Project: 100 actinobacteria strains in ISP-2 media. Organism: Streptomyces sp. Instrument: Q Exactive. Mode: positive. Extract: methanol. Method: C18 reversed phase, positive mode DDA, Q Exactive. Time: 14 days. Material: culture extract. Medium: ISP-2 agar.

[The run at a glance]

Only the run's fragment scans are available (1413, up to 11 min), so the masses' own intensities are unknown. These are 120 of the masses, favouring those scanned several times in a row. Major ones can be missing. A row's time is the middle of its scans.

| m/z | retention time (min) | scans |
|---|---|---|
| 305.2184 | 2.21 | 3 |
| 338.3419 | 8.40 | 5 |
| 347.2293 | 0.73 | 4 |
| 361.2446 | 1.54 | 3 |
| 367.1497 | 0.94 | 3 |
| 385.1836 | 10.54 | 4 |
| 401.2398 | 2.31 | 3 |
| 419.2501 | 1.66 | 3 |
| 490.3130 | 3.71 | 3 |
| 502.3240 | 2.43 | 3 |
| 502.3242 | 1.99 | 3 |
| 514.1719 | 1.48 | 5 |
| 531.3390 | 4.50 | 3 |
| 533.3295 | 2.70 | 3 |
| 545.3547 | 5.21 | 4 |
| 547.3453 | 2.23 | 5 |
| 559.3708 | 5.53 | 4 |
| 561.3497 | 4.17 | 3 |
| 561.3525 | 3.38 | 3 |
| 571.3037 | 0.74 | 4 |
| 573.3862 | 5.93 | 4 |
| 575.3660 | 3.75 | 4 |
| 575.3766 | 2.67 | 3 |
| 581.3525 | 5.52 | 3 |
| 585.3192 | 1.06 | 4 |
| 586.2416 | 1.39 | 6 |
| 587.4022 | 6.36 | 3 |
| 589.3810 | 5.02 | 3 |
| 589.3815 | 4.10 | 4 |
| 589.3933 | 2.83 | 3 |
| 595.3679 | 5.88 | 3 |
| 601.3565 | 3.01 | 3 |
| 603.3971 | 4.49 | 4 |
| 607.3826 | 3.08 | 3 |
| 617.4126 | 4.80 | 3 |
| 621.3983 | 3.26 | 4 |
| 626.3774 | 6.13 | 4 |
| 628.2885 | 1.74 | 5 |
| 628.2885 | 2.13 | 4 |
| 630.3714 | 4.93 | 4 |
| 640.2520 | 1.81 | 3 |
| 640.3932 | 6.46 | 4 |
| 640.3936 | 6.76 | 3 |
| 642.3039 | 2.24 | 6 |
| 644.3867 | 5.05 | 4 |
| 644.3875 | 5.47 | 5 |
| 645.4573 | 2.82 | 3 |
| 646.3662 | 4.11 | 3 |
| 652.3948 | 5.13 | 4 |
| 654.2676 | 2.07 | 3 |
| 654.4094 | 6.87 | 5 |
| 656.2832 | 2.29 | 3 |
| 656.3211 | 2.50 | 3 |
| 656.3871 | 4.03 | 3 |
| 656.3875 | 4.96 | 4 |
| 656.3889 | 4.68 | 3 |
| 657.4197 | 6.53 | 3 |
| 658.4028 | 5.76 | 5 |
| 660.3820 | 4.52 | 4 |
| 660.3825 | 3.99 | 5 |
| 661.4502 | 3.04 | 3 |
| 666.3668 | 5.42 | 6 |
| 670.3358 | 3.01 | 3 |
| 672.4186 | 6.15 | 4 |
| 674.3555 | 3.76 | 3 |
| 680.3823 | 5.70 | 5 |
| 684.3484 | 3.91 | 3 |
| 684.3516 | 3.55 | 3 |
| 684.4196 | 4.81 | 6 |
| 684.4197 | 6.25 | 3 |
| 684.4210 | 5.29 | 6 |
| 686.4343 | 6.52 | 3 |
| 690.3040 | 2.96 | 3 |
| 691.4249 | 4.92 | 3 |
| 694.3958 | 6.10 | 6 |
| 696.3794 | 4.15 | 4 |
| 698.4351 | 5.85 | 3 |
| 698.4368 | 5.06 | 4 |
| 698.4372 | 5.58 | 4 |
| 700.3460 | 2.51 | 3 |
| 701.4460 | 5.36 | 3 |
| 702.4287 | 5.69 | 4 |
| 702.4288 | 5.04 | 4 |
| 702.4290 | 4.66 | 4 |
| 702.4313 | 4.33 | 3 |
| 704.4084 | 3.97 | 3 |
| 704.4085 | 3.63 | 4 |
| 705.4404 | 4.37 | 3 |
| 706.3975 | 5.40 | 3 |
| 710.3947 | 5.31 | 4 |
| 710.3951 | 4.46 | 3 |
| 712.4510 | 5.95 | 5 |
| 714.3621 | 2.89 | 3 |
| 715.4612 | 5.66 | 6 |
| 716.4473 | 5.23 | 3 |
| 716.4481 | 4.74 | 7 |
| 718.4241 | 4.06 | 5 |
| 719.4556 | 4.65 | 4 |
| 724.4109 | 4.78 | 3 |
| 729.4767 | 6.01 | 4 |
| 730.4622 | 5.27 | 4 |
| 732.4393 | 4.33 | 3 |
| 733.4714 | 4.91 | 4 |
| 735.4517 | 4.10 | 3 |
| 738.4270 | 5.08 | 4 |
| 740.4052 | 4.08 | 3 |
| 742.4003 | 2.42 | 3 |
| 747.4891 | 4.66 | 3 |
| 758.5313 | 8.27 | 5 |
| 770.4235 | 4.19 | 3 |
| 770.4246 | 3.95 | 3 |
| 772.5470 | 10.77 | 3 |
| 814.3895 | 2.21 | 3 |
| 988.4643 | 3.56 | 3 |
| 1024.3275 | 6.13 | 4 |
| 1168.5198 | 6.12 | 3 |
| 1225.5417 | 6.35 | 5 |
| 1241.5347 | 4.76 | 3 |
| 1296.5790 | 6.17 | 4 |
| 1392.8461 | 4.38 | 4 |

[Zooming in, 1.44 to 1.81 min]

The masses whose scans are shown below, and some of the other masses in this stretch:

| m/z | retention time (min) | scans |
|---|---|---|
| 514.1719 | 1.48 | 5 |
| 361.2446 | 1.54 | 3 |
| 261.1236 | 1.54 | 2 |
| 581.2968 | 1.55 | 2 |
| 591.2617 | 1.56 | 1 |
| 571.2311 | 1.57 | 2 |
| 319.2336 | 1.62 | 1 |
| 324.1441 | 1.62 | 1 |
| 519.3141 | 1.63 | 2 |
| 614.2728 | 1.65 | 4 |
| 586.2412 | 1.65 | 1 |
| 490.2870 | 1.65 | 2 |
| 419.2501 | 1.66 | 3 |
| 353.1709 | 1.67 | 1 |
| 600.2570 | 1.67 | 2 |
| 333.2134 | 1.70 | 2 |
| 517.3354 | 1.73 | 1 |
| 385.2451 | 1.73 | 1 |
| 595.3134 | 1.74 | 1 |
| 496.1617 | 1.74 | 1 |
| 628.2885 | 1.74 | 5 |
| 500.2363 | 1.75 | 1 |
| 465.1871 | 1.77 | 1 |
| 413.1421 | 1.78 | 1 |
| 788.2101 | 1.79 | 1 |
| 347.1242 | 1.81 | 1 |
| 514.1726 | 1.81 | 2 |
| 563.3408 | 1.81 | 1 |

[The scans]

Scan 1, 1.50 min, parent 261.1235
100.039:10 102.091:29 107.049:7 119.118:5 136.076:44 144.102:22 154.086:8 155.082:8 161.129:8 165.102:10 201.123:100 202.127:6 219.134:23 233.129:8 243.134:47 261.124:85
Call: Ion formula C14H17N2O3+; adduct and structure open.

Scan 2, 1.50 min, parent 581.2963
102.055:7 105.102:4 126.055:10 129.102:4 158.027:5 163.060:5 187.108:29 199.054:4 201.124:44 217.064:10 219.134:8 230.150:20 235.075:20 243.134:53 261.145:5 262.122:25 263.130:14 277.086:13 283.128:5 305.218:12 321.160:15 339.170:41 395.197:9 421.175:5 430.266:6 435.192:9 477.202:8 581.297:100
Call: Low-mass fragments fit 129.102 C6H13N2O+, 126.055 C6H8NO2+, 105.102 C4H13N2O+, 102.055 C4H8NO2+.

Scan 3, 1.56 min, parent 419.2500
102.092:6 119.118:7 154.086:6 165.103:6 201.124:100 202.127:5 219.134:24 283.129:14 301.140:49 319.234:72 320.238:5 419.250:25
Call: [M+H]+ of C18H34N4O7; best candidate, uncertain: bisucaberin B, NCCCCCN(O)C(=O)CCC(=O)NCCCCCN(O)C(=O)CCC(=O)O. Confidence 0.60. Class: Fatty Acyls.
Structure candidates for C18H34N4O7 [M+H]+, most likely first: 0.60 bisucaberin B, NCCCCCN(O)C(=O)CCC(=O)NCCCCCN(O)C(=O)CCC(=O)O; 0.40 not listed
Annotated peaks: 102.092 = C5H12NO+; 119.118 = C5H15N2O+; 154.086 = C8H12NO2+; 165.103 = C9H13N2O+; 219.134 = C9H19N2O4+; 301.140 = C13H21N2O6+; 319.234 = C14H31N4O4+; 419.250 = C18H35N4O7+ (precursor)

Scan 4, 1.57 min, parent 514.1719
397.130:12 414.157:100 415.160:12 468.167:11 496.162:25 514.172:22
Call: Losses from the precursor: H2O to 496.162, CH2O2 to 468.167.

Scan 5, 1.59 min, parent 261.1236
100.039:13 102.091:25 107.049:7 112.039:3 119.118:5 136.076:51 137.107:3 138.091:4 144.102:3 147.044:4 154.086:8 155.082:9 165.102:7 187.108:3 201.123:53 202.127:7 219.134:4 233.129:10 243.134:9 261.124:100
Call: Ion formula C14H17N2O3+; adduct and structure open. Confidence 1.00.
Annotated peaks: 100.039 = C4H6NO2+; 102.091 = C5H12NO+; 107.049 = C7H7O+; 112.039 = C5H6NO2+; 136.076 = C8H10NO+; 137.107 = C8H13N2+; 138.091 = C8H12NO+; 147.044 = C9H7O2+; 154.086 = C8H12NO2+; 155.082 = C7H11N2O2+; 165.102 = C9H13N2O+; 233.129 = C13H17N2O2+; 261.124 = C14H17N2O3+ (precursor)

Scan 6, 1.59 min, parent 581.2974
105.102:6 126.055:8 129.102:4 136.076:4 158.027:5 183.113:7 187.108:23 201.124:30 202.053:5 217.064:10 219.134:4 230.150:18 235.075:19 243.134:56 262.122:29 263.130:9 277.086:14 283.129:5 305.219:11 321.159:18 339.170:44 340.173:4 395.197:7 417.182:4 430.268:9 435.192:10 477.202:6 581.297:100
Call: Low-mass fragments fit 136.076 C8H10NO+, 126.055 C6H8NO2+, 105.102 C4H13N2O+.

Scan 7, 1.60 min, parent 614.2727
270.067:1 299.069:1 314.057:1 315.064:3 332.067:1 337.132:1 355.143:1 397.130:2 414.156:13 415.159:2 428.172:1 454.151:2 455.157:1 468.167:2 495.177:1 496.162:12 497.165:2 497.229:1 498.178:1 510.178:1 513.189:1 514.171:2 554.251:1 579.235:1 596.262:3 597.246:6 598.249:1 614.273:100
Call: Candidate ion formulas, none certain: C31H40N3O10+ 0.15. Losses from the precursor: NH3 to 597.246, H2O to 596.262.

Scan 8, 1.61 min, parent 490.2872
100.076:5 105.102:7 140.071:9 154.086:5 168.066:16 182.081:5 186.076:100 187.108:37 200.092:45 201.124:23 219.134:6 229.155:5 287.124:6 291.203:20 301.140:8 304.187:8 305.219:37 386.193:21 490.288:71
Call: Candidate ion formulas, none certain: C21H40N5O8+ 0.16. Low-mass fragments fit 168.066 C8H10NO3+, 140.071 C7H10NO2+, 105.102 C4H13N2O+.

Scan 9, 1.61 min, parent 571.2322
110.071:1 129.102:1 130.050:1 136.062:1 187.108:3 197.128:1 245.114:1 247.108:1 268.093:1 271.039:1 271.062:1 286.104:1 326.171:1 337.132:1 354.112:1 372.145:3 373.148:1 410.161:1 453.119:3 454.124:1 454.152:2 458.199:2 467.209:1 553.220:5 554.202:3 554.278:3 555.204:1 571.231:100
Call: Losses from the precursor: H2O to 553.220. Low-mass fragments fit 130.050 C5H8NO3+, 129.102 C6H13N2O+.

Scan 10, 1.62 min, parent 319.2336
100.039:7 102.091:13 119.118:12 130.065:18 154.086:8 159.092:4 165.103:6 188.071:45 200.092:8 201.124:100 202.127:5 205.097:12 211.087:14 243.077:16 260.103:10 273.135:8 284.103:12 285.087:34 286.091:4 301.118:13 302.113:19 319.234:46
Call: Low-mass fragments fit 119.118 C5H15N2O+, 102.091 C5H12NO+, 100.039 C4H6NO2+.

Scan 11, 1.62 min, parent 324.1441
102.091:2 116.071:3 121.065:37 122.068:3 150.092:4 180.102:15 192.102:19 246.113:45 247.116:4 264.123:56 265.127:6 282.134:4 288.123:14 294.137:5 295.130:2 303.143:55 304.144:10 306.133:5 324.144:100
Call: Ion formula C16H22NO6+; adduct and structure open. Confidence 0.94.
Annotated peaks: 102.091 = C5H12NO+; 116.071 = C5H10NO2+; 121.065 = C8H9O+; 150.092 = C9H12NO+; 180.102 = C10H14NO2+; 192.102 = C11H14NO2+; 246.113 = C14H16NO3+; 264.123 = C14H18NO4+; 282.134 = C14H20NO5+; 288.123 = C16H18NO4+; 306.133 = C16H20NO5+; 324.144 = C16H22NO6+ (precursor)

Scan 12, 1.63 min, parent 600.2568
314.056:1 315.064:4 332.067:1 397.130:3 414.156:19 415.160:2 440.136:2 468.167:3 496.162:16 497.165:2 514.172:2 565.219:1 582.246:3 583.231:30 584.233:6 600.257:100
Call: Candidate ion formulas, none certain: C30H38N3O10+ 0.21. Losses from the precursor: NH3 to 583.231, H2O to 582.246.

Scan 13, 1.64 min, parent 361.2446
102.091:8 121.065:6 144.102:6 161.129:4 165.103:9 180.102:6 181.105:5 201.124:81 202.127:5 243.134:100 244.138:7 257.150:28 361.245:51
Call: [M+H]+ of C16H32N4O5, probably CC(=O)N(O)CCCCCNC(=O)CCC(=O)N(O)CCCCCN. Confidence 0.74.
Structure candidates for C16H32N4O5 [M+H]+, most likely first: 0.74 CC(=O)N(O)CCCCCNC(=O)CCC(=O)N(O)CCCCCN; 0.26 not listed
Annotated peaks: 102.091 = C5H12NO+; 121.065 = C8H9O+; 144.102 = C7H14NO2+; 161.129 = C7H17N2O2+; 165.103 = C9H13N2O+; 180.102 = C10H14NO2+; 243.134 = C11H19N2O4+; 257.150 = C12H21N2O4+; 361.245 = C16H33N4O5+ (precursor)

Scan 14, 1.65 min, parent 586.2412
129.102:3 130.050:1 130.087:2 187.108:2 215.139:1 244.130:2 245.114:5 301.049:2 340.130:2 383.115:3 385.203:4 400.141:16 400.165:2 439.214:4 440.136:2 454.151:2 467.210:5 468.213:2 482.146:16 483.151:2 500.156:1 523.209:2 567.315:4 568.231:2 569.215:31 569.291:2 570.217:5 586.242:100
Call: Candidate ion formulas, none certain: C28H31F3N7O4+ 0.76; C30H32N7O6+ 0.23. If right, neutral C28H30F3N7O4, [M+H]+. Under C28H31F3N7O4+: assigned ions: 569.215 C28H28F3N6O4+, 568.231 C28H29F3N7O3+, 523.209 C27H26F3N6O2+, 467.210 C25H28FN4O4+, 383.115 C19H16FN4O4+, 215.139 C10H19N2O3+, 187.108 C8H15N2O3+, 130.087 C6H12NO2+, 130.050 C5H8NO3+, 129.102 C6H13N2O+. Losses from the precursor: NH3 to 569.215.

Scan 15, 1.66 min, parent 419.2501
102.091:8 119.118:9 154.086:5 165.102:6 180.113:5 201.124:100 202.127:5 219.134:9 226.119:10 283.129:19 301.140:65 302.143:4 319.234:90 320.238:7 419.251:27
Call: [M+H]+ of C18H34N4O7; best candidate, uncertain: bisucaberin B, NCCCCCN(O)C(=O)CCC(=O)NCCCCCN(O)C(=O)CCC(=O)O. Confidence 0.60.
Structure candidates for C18H34N4O7 [M+H]+, most likely first: 0.60 bisucaberin B, NCCCCCN(O)C(=O)CCC(=O)NCCCCCN(O)C(=O)CCC(=O)O; 0.40 not listed
Annotated peaks: 102.091 = C5H12NO+; 119.118 = C5H15N2O+; 154.086 = C8H12NO2+; 165.102 = C9H13N2O+; 180.113 = C9H14N3O+; 219.134 = C9H19N2O4+; 226.119 = C10H16N3O3+; 301.140 = C13H21N2O6+; 319.234 = C14H31N4O4+; 419.251 = C18H35N4O7+ (precursor)

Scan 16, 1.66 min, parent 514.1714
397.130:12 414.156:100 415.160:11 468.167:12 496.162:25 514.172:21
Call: Candidate ion formulas, none certain: C27H27ClF2N3O3+ 0.25; C24H28ClF3N3O4+ 0.22; C23H28F3N3O5P+ 0.16. Losses from the precursor: H2O to 496.162, CH2O2 to 468.167.

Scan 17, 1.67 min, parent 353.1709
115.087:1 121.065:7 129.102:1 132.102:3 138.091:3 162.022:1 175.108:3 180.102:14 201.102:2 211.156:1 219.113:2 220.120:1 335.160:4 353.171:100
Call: Tentative composition C17H25N2O6+. Confidence 0.59.
Annotated peaks: 115.087 = C5H11N2O+; 121.065 = C8H9O+; 129.102 = C6H13N2O+; 132.102 = C6H14NO2+; 138.091 = C8H12NO+; 175.108 = C7H15N2O3+; 180.102 = C10H14NO2+; 201.102 = C12H13N2O+; 219.113 = C12H15N2O2+; 335.160 = C17H23N2O5+; 353.171 = C17H25N2O6+ (precursor)

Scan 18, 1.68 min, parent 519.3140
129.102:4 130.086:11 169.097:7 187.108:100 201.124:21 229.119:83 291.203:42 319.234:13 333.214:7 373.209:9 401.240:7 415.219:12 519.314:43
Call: C22H43N6O8+; most likely C22H42N6O8 as [M+H]+. No structure assigned. Confidence 0.99.
Annotated peaks: 129.102 = C6H13N2O+; 130.086 = C6H12NO2+; 169.097 = C8H13N2O2+; 187.108 = C8H15N2O3+; 291.203 = C12H27N4O4+; 319.234 = C14H31N4O4+; 333.214 = C14H29N4O5+; 373.209 = C16H29N4O6+; 401.240 = C18H33N4O6+; 415.219 = C18H31N4O7+; 519.314 = C22H43N6O8+ (precursor)

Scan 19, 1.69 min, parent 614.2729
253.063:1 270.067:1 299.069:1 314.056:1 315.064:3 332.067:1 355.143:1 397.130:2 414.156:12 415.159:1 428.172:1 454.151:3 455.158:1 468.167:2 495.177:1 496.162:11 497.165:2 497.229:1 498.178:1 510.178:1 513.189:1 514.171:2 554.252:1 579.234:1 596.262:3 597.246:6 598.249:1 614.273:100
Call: Candidate ion formulas, none certain: C31H40N3O10+ 0.16. Losses from the precursor: NH3 to 597.246, H2O to 596.262.

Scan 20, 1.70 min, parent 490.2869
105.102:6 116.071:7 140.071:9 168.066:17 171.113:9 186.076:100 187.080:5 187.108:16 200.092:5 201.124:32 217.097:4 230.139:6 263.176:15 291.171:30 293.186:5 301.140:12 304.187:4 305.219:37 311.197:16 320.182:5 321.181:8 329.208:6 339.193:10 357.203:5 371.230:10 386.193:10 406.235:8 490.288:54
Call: Candidate ion formulas, none certain: C21H40N5O8+ 0.11. Low-mass fragments fit 168.066 C8H10NO3+, 140.071 C7H10NO2+, 116.071 C5H10NO2+, 105.102 C4H13N2O+.

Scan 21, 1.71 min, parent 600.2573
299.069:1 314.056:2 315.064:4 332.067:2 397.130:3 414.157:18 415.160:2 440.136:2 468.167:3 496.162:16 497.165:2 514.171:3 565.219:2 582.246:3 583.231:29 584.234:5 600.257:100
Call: Candidate ion formulas, none certain: C30H38N3O10+ 0.14. Losses from the precursor: NH3 to 583.231, H2O to 582.246.

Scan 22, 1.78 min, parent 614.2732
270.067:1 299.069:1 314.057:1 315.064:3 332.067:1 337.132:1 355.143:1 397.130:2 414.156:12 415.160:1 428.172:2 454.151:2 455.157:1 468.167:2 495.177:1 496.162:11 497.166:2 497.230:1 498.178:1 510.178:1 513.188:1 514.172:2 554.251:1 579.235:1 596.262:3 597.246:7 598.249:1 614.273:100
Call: Candidate ion formulas, none certain: C31H40N3O10+ 0.14. Losses from the precursor: NH3 to 597.246, H2O to 596.262.

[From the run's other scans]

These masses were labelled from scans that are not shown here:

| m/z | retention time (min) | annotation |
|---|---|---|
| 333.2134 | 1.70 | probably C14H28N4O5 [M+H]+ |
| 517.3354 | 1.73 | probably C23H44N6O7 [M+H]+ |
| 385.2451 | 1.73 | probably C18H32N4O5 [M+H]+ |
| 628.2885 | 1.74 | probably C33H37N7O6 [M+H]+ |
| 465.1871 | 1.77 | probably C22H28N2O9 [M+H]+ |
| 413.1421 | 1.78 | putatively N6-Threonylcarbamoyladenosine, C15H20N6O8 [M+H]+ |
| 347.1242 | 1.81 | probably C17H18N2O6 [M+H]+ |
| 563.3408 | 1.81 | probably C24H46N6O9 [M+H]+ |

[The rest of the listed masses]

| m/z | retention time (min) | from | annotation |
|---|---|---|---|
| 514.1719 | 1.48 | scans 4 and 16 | no label |
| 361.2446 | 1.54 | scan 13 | likely CC(=O)N(O)CCCCCNC(=O)CCC(=O)N(O)CCCCCN, C16H32N4O5 [M+H]+ |
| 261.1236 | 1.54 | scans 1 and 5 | probably C14H17N2O3+ |
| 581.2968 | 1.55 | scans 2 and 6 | no label |
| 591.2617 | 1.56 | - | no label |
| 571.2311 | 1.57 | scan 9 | no label |
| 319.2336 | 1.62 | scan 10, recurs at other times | no label (perhaps background, or a peak's tail) |
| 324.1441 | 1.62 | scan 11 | C16H22NO6+ |
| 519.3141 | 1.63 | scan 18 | probably C22H42N6O8 [M+H]+ |
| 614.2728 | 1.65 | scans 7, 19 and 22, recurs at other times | no label (perhaps background, or a peak's tail) |
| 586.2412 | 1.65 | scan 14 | no label |
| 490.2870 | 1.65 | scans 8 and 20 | no label |
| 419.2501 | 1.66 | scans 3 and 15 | tentatively bisucaberin B, C18H34N4O7 [M+H]+ |
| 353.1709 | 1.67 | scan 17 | tentatively C17H25N2O6+ |
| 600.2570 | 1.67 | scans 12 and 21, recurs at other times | no label (perhaps background, or a peak's tail) |
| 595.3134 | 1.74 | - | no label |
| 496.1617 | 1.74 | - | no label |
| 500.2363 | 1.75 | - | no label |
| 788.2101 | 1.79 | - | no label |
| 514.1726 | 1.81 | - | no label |